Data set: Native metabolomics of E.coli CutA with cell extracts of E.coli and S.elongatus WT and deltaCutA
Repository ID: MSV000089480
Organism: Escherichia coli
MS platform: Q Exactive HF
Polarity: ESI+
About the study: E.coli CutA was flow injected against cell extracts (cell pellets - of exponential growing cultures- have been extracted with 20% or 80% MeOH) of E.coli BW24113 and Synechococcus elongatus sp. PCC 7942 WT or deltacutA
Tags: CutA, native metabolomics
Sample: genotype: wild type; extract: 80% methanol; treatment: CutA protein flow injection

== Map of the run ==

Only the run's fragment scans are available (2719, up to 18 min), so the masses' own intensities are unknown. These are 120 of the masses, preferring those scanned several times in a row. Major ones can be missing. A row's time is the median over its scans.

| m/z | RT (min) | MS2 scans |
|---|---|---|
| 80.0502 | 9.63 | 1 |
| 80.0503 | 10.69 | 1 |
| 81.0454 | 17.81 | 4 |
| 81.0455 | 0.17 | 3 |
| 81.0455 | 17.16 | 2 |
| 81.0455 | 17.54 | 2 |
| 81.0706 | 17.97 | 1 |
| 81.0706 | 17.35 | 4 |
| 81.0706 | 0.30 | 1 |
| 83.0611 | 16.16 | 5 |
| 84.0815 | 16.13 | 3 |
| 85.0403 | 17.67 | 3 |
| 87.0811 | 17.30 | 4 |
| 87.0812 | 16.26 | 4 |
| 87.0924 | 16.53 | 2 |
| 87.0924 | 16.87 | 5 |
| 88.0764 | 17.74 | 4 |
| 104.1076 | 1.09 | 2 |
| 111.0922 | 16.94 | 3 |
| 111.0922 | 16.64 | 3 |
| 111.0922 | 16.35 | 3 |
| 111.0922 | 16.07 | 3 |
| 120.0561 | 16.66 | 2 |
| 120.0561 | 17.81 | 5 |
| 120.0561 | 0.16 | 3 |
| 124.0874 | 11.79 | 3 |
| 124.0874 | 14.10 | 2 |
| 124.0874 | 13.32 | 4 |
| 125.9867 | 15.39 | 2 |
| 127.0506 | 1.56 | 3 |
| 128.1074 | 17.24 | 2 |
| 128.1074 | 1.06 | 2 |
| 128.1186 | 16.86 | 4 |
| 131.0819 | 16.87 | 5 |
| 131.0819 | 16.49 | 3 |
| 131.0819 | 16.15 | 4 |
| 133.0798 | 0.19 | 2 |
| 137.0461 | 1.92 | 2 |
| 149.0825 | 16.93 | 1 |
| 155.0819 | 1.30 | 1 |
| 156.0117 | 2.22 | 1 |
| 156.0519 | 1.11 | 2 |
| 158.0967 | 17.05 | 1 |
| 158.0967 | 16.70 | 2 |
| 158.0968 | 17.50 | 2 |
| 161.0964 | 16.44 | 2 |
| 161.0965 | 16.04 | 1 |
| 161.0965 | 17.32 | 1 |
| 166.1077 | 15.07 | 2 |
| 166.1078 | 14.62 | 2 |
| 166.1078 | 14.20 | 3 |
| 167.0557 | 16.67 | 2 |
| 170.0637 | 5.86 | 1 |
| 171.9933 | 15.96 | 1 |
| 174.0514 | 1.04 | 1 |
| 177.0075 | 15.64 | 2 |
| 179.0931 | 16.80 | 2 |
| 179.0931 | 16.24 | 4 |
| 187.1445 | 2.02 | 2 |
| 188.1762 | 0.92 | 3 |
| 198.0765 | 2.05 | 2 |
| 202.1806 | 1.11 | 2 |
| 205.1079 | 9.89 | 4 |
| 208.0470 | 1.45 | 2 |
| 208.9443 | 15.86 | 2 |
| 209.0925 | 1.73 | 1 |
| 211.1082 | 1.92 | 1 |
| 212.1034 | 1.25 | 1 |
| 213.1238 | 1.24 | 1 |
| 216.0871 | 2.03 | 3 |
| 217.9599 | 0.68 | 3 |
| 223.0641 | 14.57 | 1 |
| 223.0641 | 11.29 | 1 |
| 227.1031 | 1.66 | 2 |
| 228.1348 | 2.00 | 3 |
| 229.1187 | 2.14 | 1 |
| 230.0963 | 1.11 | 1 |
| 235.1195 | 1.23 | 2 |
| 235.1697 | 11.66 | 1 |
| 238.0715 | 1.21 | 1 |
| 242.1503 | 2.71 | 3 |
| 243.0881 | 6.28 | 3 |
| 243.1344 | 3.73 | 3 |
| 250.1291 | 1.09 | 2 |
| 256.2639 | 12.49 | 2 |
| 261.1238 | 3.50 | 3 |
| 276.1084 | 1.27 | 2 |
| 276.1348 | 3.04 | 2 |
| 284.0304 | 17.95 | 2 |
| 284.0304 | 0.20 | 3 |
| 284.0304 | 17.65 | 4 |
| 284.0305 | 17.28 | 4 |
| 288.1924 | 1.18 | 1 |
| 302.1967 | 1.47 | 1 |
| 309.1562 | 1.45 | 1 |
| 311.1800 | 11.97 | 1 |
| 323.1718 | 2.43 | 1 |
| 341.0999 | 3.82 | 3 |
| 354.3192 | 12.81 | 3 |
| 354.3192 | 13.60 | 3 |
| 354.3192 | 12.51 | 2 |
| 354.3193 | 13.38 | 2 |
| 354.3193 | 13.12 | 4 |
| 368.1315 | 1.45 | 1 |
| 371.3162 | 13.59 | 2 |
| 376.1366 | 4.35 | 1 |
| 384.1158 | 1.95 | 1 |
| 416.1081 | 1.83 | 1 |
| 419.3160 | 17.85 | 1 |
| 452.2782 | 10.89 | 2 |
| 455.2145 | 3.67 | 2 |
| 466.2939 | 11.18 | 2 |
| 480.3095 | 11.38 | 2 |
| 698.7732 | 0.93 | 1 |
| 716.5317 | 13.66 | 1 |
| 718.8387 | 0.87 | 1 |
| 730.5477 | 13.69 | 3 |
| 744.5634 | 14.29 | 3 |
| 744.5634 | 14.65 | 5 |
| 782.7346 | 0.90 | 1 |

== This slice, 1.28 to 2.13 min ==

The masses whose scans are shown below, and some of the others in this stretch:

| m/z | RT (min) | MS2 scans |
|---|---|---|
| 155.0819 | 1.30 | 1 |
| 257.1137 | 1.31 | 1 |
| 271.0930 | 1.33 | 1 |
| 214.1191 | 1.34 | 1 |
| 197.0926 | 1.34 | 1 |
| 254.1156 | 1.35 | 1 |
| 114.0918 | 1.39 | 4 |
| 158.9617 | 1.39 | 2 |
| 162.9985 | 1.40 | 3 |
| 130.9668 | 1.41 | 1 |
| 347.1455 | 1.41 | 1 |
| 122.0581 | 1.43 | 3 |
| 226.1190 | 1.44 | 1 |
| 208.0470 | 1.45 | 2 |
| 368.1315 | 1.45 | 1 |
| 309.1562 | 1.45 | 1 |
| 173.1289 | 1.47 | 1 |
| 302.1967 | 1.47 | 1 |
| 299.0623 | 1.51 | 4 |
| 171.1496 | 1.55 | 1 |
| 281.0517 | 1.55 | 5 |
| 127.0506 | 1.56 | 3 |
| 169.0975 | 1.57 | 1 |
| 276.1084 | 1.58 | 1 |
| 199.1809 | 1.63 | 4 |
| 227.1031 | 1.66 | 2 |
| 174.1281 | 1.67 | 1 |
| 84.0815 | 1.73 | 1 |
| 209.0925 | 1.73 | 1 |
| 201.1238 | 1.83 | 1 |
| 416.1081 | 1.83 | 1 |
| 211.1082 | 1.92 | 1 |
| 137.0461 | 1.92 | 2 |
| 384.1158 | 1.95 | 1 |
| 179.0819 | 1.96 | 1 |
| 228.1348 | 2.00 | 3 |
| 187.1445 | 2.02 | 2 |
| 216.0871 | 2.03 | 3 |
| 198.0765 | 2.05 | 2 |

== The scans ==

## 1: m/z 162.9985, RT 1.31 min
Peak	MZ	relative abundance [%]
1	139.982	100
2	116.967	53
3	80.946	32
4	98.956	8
Reads as inorganic or metal-containing ion. (p = 0.80)

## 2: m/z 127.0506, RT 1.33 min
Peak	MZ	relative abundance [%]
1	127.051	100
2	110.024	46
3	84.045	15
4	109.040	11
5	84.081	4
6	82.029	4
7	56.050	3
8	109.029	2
Level 2: Thymine | C5H6N2O2 | [M+H]+ | Cc1c[nH]c(=O)[nH]c1=O.
Peak formulas, by exact mass: 56.050 C3H6N+ (loss of C2HNO2); 82.029 C4H4NO+ (loss of CH3NO); 84.045 C4H6NO+ (loss of HNCO); 109.040 C5H5N2O+ (loss of H2O); 110.024 C5H4NO2+ (loss of NH3); 127.051 precursor

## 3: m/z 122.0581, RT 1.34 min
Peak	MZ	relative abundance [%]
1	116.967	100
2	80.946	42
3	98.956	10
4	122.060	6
Reads as inorganic or metal-containing ion. (p = 0.80)

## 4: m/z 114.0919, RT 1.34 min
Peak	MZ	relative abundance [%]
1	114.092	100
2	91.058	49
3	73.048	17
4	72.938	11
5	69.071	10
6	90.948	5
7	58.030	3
The ion is C6H12NO+.

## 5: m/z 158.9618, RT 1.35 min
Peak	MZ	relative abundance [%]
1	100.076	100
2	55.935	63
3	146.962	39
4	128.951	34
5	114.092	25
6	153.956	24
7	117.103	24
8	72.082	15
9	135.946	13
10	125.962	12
Reads as salt cluster ion. This scan alone may not settle the call. (p = 0.78)

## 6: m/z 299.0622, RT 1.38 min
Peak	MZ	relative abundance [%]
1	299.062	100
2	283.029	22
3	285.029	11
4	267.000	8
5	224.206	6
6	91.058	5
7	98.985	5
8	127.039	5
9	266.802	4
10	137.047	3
By mass alone: 137.047 C5H5N4O+, 127.039 C6H7O3+. Formula: undetermined. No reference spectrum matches.

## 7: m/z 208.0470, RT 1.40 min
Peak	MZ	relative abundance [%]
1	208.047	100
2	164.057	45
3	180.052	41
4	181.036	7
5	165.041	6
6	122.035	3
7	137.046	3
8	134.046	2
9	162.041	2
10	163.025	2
Neutral formula C7H5N5O3 ([M+H]+); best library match Pterin-6-carboxylic acid, SMILES c1(=O)nc(N)[nH]c2ncc(C(=O)O)nc12. Regioisomers cannot be ruled out by MS2.
Peak formulas, by exact mass: 122.035 C5H4N3O+ (loss of C2H2N2O2); 137.046 C5H5N4O+ (loss of C2HNO2); 162.041 C6H4N5O+ (loss of CH2O2); 164.057 C6H6N5O+ (loss of CO2); 165.041 C6H5N4O2+ (loss of HNCO); 180.052 C6H6N5O2+ (loss of CO); 181.036 C6H5N4O3+ (loss of HCN); 208.047 precursor

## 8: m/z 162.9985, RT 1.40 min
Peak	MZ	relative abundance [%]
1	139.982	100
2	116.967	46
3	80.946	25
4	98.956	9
Reads as inorganic or metal-containing ion. (p = 0.80)

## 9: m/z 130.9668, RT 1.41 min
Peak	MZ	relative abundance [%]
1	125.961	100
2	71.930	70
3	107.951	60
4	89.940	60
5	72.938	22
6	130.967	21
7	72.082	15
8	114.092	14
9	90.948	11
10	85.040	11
Reads as inorganic or metal-containing ion. (p = 0.80)

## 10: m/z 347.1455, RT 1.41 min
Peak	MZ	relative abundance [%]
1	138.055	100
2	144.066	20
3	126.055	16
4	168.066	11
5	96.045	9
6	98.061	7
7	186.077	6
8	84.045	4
Tentatively (NAM)-A, CC(=O)NC1C(O)OC(CO)C(O)C1OC(C)C(=O)NC(C)C(=O)O (C14H24N2O9, [M+H-H2O]+). (p = 0.51). Class: Organooxygen compounds.
Peak formulas, by exact mass: 84.045 C4H6NO+; 96.045 C5H6NO+; 98.061 C5H8NO+; 126.055 C6H8NO2+; 138.055 C7H8NO2+; 144.066 C6H10NO3+; 168.066 C8H10NO3+; 186.077 C8H12NO4+
Candidates for C14H24N2O9 [M+H-H2O]+, with the chance of each: (NAM)-A, CC(=O)NC1C(O)OC(CO)C(O)C1OC(C)C(=O)NC(C)C(=O)O: 0.51; something else: 0.49

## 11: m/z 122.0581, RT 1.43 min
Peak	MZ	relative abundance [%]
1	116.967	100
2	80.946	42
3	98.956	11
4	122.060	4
Reads as inorganic or metal-containing ion. (p = 0.80)

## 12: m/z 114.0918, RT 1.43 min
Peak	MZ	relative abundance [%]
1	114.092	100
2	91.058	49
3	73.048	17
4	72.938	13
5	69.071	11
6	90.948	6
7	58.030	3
The ion is C6H12NO+. May be an in-source fragment.

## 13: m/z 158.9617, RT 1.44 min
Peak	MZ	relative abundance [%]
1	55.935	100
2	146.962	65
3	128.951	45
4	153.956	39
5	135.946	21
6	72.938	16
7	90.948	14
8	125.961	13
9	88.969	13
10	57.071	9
Reads as salt cluster ion. (p = 0.80)

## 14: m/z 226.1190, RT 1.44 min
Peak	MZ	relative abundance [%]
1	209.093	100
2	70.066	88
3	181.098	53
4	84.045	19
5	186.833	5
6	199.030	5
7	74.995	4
Ion C10H16N3O3+, likely [M+H]+ of C10H15N3O3; structure open. (p = 0.87). Class: Carboxylic acids and derivatives.
Peak formulas, by exact mass: 70.066 C4H8N+; 84.045 C4H6NO+; 181.098 C9H13N2O2+ (loss of CH3NO); 209.093 C10H13N2O3+ (loss of NH3)
Candidates for C10H15N3O3 [M+H]+, with the chance of each: NC(=O)CCC1NC(=O)C2CCCN2C1=O (in silico): 0.20; NC(=O)C1CCC(=O)N2CCCC2C(=O)N1: 0.04; NC(=O)C1CCCN1C(=O)C1CCC(=O)N1: 0.03; something else: 0.73

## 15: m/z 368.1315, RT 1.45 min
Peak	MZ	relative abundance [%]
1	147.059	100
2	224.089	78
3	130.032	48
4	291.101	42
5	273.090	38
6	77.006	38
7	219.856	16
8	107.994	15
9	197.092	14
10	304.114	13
Best ion formula, uncertain: C13H26N3O5S2+. (p = 0.55).
Peak formulas, by exact mass: 77.006 C2H5OS+; 107.994 C2H6NS2+; 130.032 C5H8NOS+; 147.059 C5H11N2OS+; 197.092 C9H13N2O3+; 224.089 C7H18N3OS2+; 273.090 C11H17N2O4S+; 291.101 C11H19N2O5S+ (loss of C2H7NS)

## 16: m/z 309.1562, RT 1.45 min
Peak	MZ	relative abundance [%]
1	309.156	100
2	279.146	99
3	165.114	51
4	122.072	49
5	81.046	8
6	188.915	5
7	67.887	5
Best ion formula, uncertain: C14H21N4O4+. (p = 0.85).
Peak formulas, by exact mass: 81.046 C4H5N2+; 122.072 C6H8N3+; 165.114 C8H13N4+; 279.146 C13H19N4O3+ (loss of CH2O); 309.156 precursor

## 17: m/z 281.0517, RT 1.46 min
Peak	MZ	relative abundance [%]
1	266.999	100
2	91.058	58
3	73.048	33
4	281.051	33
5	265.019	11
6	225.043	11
Reads as siloxane background ion. (p = 0.95)

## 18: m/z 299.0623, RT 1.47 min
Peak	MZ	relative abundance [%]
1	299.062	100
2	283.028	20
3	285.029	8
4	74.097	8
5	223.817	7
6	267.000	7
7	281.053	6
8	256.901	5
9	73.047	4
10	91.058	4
Reads as metal adduct ion. (p = 0.52)

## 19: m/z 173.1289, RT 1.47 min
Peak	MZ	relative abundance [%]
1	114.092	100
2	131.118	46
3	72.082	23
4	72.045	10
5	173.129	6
Putatively N-(4-acetamidobutyl)acetamide (C8H16N2O2, [M+H]+): C(C)(=O)NCCCCNC(C)=O. Compound class: Organic acids and derivatives / Carboxylic acids and derivatives.
Peak formulas, by exact mass: 72.045 C3H6NO+; 72.082 C4H10N+; 114.092 C6H12NO+ (loss of C2H5NO); 131.118 C6H15N2O+ (loss of C2H2O); 173.129 precursor

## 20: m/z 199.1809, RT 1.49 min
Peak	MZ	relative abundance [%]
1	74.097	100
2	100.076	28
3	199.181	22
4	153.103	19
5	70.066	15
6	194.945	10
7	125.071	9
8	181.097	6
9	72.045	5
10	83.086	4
Ion C11H23N2O+, likely [M+H]+ of C11H22N2O; structure open. (p = 0.92). Class: Organic carbonic acids and derivatives.
Peak formulas, by exact mass: 70.066 C4H8N+; 72.045 C3H6NO+; 74.097 C4H12N+; 83.086 C6H11+; 100.076 C5H10NO+ (loss of C6H13N); 199.181 precursor
Candidates for C11H22N2O [M+H]+, with the chance of each: 3-cyclohexyl-1,1-diethylurea, CCN(CC)C(=O)NC1CCCCC1: 0.20; something else: 0.80

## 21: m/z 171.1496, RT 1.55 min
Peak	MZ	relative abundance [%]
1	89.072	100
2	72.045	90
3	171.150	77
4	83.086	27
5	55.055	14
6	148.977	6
Ion C9H19N2O+, likely [M+H]+ of C9H18N2O; structure open. (p = 0.91).
Peak formulas, by exact mass: 55.055 C4H7+; 72.045 C3H6NO+ (loss of C6H13N); 83.086 C6H11+ (loss of C3H8N2O); 89.072 C3H9N2O+ (loss of C6H10); 171.150 precursor
Candidates for C9H18N2O [M+H]+, with the chance of each: 3-Cyclohexyl-1,1-dimethylurea, CN(C)C(=O)NC1CCCCC1: 0.28; something else: 0.72

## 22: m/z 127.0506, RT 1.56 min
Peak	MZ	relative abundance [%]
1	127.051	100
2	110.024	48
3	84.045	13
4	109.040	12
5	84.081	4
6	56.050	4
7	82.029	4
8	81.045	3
Neutral formula C5H6N2O2 ([M+H]+); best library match Thymine, SMILES Cc1c[nH]c(=O)[nH]c1=O.
Peak formulas, by exact mass: 56.050 C3H6N+ (loss of C2HNO2); 81.045 C4H5N2+ (loss of CH2O2); 82.029 C4H4NO+ (loss of CH3NO); 84.045 C4H6NO+ (loss of HNCO); 109.040 C5H5N2O+ (loss of H2O); 110.024 C5H4NO2+ (loss of NH3); 127.051 precursor

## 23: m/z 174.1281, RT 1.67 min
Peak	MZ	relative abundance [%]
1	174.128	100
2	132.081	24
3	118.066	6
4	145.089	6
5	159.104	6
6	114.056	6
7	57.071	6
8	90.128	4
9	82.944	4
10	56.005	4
Likely 2,2,4-Trimethyl-1,2-dihydroquinoline, CC1=CC(C)(C)Nc2ccccc21 or a close isomer (C12H15N, [M+H]+). (p = 0.72).
Peak formulas, by exact mass: 57.071 C4H9+; 118.066 C8H8N+ (loss of C4H8); 132.081 C9H10N+ (loss of C3H6); 145.089 C10H11N+•; 159.104 C11H13N+•; 174.128 precursor
Candidates for C12H15N [M+H]+, with the chance of each: 2,2,4-Trimethyl-1,2-dihydroquinoline, CC1=CC(C)(C)Nc2ccccc21: 0.39; something else: 0.61

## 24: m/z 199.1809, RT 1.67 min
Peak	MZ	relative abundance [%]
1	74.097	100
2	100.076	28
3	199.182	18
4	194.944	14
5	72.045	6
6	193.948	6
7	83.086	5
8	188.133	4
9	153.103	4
Ion C11H23N2O+, likely [M+H]+ of C11H22N2O; structure open. (p = 0.93). Class: Organic carbonic acids and derivatives.
Peak formulas, by exact mass: 72.045 C3H6NO+; 74.097 C4H12N+; 83.086 C6H11+; 100.076 C5H10NO+ (loss of C6H13N); 199.182 precursor
Candidates for C11H22N2O [M+H]+, with the chance of each: 3-cyclohexyl-1,1-diethylurea, CCN(CC)C(=O)NC1CCCCC1: 0.20; something else: 0.80

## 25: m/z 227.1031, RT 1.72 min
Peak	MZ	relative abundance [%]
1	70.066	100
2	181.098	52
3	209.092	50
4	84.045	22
[M+H]+ of C10H14N2O4; a weak lead is Cyclo(Pro-Glu), O=C(O)CCC1NC(=O)C2CCCN2C1=O or something close to it. (p = 0.62).
Peak formulas, by exact mass: 70.066 C4H8N+; 84.045 C4H6NO+; 181.098 C9H13N2O2+ (loss of CH2O2); 209.092 C10H13N2O3+ (loss of H2O)

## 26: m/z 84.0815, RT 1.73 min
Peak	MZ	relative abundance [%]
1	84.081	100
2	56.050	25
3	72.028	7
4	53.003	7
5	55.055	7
Best ion formula, uncertain: C5H10N+. (p = 0.88).
Peak formulas, by exact mass: 55.055 C4H7+ (loss of CH3N); 56.050 C3H6N+ (loss of C2H4); 84.081 precursor
Candidates for C5H9N [M+H]+, with the chance of each: 2-methyl-1-azabicyclo[1.1.1]pentane, CC1C2CN1C2: 0.11; 1,2,3,6-Tetrahydropyridine, C1=CCNCC1: 0.07; 2-Methylbutyronitrile, CCC(C)C#N: 0.05; something else: 0.77

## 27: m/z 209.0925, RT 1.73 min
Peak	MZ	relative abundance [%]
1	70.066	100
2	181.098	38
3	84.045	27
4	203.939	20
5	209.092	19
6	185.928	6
Appears at about the same time as scan 25, and together they fit one molecule, C10H14N2O4, as [M+H]+ there and [M+H-H2O]+ here. So this ion is probably C10H13N2O3+.
Peak formulas, by exact mass: 70.066 C4H8N+; 84.045 C4H6NO+; 181.098 C9H13N2O2+ (loss of CO); 209.092 precursor
Candidates, with the chance of each: 1,7-diazatricyclo[7.3.0.03,7]dodecane-2,6,8-trione, O=C1C2CCC(=O)N2C(=O)C2CCCN12 as [M+H]+: 0.21; Cyclo(Pro-Glu), O=C(O)CCC1NC(=O)C2CCCN2C1=O as [M+H-H2O]+: 0.10; PyroGlu-Pro, O=C1CCC(C(=O)N2CCCC2C(=O)O)N1 as [M+H-H2O]+: 0.06; something else: 0.63

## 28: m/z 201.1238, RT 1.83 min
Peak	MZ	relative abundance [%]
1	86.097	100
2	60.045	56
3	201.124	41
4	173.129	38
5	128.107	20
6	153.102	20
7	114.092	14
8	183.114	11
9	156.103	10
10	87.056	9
Ion C9H17N2O3+, likely [M+H]+ of C9H16N2O3; structure open. (p = 0.90). Class: Carboxylic acids and derivatives.
Peak formulas, by exact mass: 60.045 C2H6NO+; 86.097 C5H12N+; 87.056 C3H7N2O+; 114.092 C6H12NO+ (loss of C3H5NO2); 128.107 C7H14NO+ (loss of C2H3NO2); 153.102 C8H13N2O+ (loss of CH4O2); 156.103 C8H14NO2+ (loss of CH3NO); 173.129 C8H17N2O2+ (loss of CO); 183.114 C9H15N2O2+ (loss of H2O); 201.124 precursor

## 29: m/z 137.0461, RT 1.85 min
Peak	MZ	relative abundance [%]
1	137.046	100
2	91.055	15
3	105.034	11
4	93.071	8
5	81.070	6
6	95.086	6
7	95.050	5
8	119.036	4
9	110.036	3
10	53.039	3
Ion C5H5N4O+, likely [M+H]+ of C5H4N4O; structure open.

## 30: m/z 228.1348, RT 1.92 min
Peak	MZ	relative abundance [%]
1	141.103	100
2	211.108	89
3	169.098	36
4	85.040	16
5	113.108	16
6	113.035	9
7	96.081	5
Ion C10H18N3O3+, likely [M+H]+ of C10H17N3O3; structure open. (p = 0.90). Class: Carboxylic acids and derivatives.
Peak formulas, by exact mass: 85.040 C3H5N2O+; 96.081 C6H10N+; 113.035 C4H5N2O2+; 113.108 C6H13N2+; 141.103 C7H13N2O+ (loss of C3H5NO2); 169.098 C8H13N2O2+ (loss of C2H5NO); 211.108 C10H15N2O3+ (loss of NH3)
Candidates for C10H17N3O3 [M+H]+, with the chance of each: Cordycedipeptide A, CCC(C)C1NC(=O)C(CC(N)=O)NC1=O: 0.39; CC(C)CC1NC(=O)C(CC(N)=O)NC1=O: 0.20; something else: 0.41

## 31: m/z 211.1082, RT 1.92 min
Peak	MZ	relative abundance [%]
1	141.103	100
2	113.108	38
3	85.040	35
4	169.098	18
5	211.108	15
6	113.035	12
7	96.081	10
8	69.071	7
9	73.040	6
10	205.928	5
The ion is C10H15N2O3+. (p = 0.94).
Peak formulas, by exact mass: 69.071 C5H9+; 73.040 C2H5N2O+; 85.040 C3H5N2O+; 96.081 C6H10N+; 113.035 C4H5N2O2+ (loss of C6H10O); 113.108 C6H13N2+ (loss of C4H2O3); 141.103 C7H13N2O+ (loss of C3H2O2); 169.098 C8H13N2O2+ (loss of C2H2O); 211.108 precursor

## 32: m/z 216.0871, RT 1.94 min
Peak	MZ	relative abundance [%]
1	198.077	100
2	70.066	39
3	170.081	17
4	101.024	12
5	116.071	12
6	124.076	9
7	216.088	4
[M+H]+ of C9H13NO5, probably Succinyl-L-proline, O=C(O)CCC(=O)N1CCCC1C(=O)O. (p = 0.78). Class: Carboxylic acids and derivatives.
Peak formulas, by exact mass: 70.066 C4H8N+ pyrrolinium (proline/pyrrolidine immonium); 101.024 C4H5O3+; 116.071 C5H10NO2+; 124.076 C7H10NO+ (loss of C2H4O4); 170.081 C8H12NO3+ (loss of CH2O2); 198.077 C9H12NO4+ (loss of H2O); 216.088 precursor
Candidates for C9H13NO5 [M+H]+, with the chance of each: Succinyl-L-proline, O=C(O)CCC(=O)N1CCCC1C(=O)O: 0.78; something else: 0.22

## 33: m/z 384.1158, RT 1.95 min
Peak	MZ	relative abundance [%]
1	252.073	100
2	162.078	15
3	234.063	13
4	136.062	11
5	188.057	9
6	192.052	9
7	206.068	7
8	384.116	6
C14H17N5O8, seen as [M+H]+. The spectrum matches S-N6-succinyladenosine, O=C(O)CC(Nc1ncnc2c1ncn2C1OC(CO)C(O)C1O)C(=O)O (MSI level 2).
Peak formulas, by exact mass: 136.062 C5H6N5+ protonated adenine; 162.078 C7H8N5+; 188.057 C8H6N5O+; 192.052 C7H6N5O2+; 206.068 C8H8N5O2+; 234.063 C9H8N5O3+; 252.073 C9H10N5O4+; 384.116 precursor

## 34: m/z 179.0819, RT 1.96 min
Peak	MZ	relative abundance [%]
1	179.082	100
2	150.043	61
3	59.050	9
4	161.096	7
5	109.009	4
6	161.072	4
The ion is C9H11N2O2+. (p = 0.99).
Peak formulas, by exact mass: 59.050 C3H7O+; 150.043 C7H6N2O2+•; 161.072 C9H9N2O+ (loss of H2O); 179.082 precursor

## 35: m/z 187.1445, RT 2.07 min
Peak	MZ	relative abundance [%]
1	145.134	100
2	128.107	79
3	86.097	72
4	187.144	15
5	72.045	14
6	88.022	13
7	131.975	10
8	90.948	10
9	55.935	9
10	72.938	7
[M+H]+ of C9H18N2O2: N-(5-acetamidopentyl)acetamide, CC(=O)NCCCCCNC(C)=O. (p = 0.97). Class: Carboxylic acids and derivatives.
Peak formulas, by exact mass: 72.045 C3H6NO+; 86.097 C5H12N+; 128.107 C7H14NO+ (loss of C2H5NO); 145.134 C7H17N2O+ (loss of C2H2O); 187.144 precursor
Candidates for C9H18N2O2 [M+H]+, with the chance of each: N-(5-acetamidopentyl)acetamide, CC(=O)NCCCCCNC(C)=O: 0.97; something else: 0.03

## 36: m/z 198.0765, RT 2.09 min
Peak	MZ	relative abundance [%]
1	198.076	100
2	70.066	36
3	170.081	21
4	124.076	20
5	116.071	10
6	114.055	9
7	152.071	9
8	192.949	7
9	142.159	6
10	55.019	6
Elutes with scan 32, and the two masses fit one molecule, C9H13NO5, as [M+H]+ there and [M+H-H2O]+ here. [M+H-H2O]+ of C9H13NO5, probably Succinyl-L-proline, O=C(O)CCC(=O)N1CCCC1C(=O)O. (p = 0.80). Class: Carboxylic acids and derivatives.
Peak formulas, by exact mass: 55.019 C3H3O+; 70.066 C4H8N+ pyrrolinium (proline/pyrrolidine immonium); 114.055 C5H8NO2+ (loss of C4H4O2); 116.071 C5H10NO2+ (loss of C4H2O2); 124.076 C7H10NO+ (loss of C2H2O3); 152.071 C8H10NO2+ (loss of CH2O2); 170.081 C8H12NO3+ (loss of CO); 198.076 precursor
Candidates for C9H13NO5 [M+H-H2O]+, with the chance of each: Succinyl-L-proline, O=C(O)CCC(=O)N1CCCC1C(=O)O: 0.80; something else: 0.20

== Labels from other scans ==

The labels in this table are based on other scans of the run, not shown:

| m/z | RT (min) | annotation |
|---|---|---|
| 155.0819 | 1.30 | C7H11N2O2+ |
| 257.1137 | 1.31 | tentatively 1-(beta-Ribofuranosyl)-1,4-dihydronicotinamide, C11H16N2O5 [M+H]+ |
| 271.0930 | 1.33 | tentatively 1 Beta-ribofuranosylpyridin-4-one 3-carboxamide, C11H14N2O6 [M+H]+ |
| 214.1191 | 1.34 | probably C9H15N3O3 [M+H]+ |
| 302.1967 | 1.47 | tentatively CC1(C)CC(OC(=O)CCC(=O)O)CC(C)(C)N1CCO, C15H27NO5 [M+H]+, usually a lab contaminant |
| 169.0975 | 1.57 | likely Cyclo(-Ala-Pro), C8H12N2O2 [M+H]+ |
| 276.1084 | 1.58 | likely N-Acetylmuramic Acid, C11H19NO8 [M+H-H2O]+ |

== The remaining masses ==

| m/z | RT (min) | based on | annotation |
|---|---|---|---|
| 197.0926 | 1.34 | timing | probably [M+H-NH3]+ of the molecule that gives 214.1191 (C9H15N3O3) |
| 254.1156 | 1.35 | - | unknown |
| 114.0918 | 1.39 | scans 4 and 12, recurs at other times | probably C6H12NO+ (perhaps background, or a peak's tail) |
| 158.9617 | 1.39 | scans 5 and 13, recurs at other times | probably a salt cluster ion (perhaps background, or a peak's tail) |
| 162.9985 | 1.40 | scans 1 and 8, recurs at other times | probably an inorganic or metal-containing ion (perhaps background, or a peak's tail) |
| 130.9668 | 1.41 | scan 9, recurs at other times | probably an inorganic or metal-containing ion (perhaps background, or a peak's tail) |
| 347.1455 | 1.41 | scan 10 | tentatively (NAM)-A, C14H24N2O9 [M+H-H2O]+ |
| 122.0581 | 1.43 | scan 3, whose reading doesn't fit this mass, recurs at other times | unknown (perhaps background, or a peak's tail) |
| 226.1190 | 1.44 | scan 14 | probably C10H15N3O3 [M+H]+ |
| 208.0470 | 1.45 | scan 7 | putatively Pterin-6-carboxylic acid, C7H5N5O3 [M+H]+ |
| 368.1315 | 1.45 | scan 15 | tentatively C13H26N3O5S2+ |
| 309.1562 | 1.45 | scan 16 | tentatively C14H21N4O4+ |
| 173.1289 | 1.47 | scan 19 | putatively N-(4-acetamidobutyl)acetamide, C8H16N2O2 [M+H]+ |
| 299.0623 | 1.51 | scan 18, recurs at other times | probably a metal adduct ion (perhaps background, or a peak's tail) |
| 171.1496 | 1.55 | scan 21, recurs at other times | probably C9H18N2O [M+H]+ (perhaps background, or a peak's tail) |
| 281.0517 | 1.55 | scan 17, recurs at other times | probably a siloxane background ion (perhaps background, or a peak's tail) |
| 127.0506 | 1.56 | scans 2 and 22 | putatively Thymine, C5H6N2O2 [M+H]+ |
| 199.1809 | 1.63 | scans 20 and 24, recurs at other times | probably C11H22N2O [M+H]+ (perhaps background, or a peak's tail) |
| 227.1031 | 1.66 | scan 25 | tentatively Cyclo(Pro-Glu) or an isomer, C10H14N2O4 [M+H]+ |
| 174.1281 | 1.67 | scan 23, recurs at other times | likely 2,2,4-Trimethyl-1,2-dihydroquinoline or an isomer, C12H15N [M+H]+, usually a lab contaminant (perhaps background, or a peak's tail) |
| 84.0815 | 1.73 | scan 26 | tentatively C5H10N+ |
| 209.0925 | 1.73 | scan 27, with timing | probably [M+H-H2O]+ of the molecule that gives 227.1031 (tentatively Cyclo(Pro-Glu) or an isomer) |
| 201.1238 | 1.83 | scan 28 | probably C9H16N2O3 [M+H]+ |
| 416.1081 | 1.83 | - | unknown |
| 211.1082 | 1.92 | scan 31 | C10H15N2O3+ |
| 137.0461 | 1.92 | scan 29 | probably C5H4N4O [M+H]+ |
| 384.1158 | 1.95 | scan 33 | putatively S-N6-succinyladenosine, C14H17N5O8 [M+H]+ |
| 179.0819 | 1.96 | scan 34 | C9H11N2O2+ |
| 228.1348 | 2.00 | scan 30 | probably C10H17N3O3 [M+H]+ |
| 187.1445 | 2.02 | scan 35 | N-(5-acetamidopentyl)acetamide, C9H18N2O2 [M+H]+ |
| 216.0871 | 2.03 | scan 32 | likely Succinyl-L-proline, C9H13NO5 [M+H]+ |
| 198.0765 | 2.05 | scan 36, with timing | probably [M+H-H2O]+ of the molecule that gives 216.0871 (likely Succinyl-L-proline) |

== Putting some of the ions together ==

- At 1.34 min, 2 masses probably come from one molecule, C9H15N3O3: 214.1191 [M+H]+ and 197.0926 [M+H-NH3]+.
- At 1.66 min, 2 masses probably come from one molecule, tentatively Cyclo(Pro-Glu) or an isomer (C10H14N2O4): 227.1031 [M+H]+ and 209.0925 [M+H-H2O]+.
- At 2.03 min, 2 masses probably come from one molecule, likely Succinyl-L-proline (C9H13NO5): 216.0871 [M+H]+ and 198.0765 [M+H-H2O]+.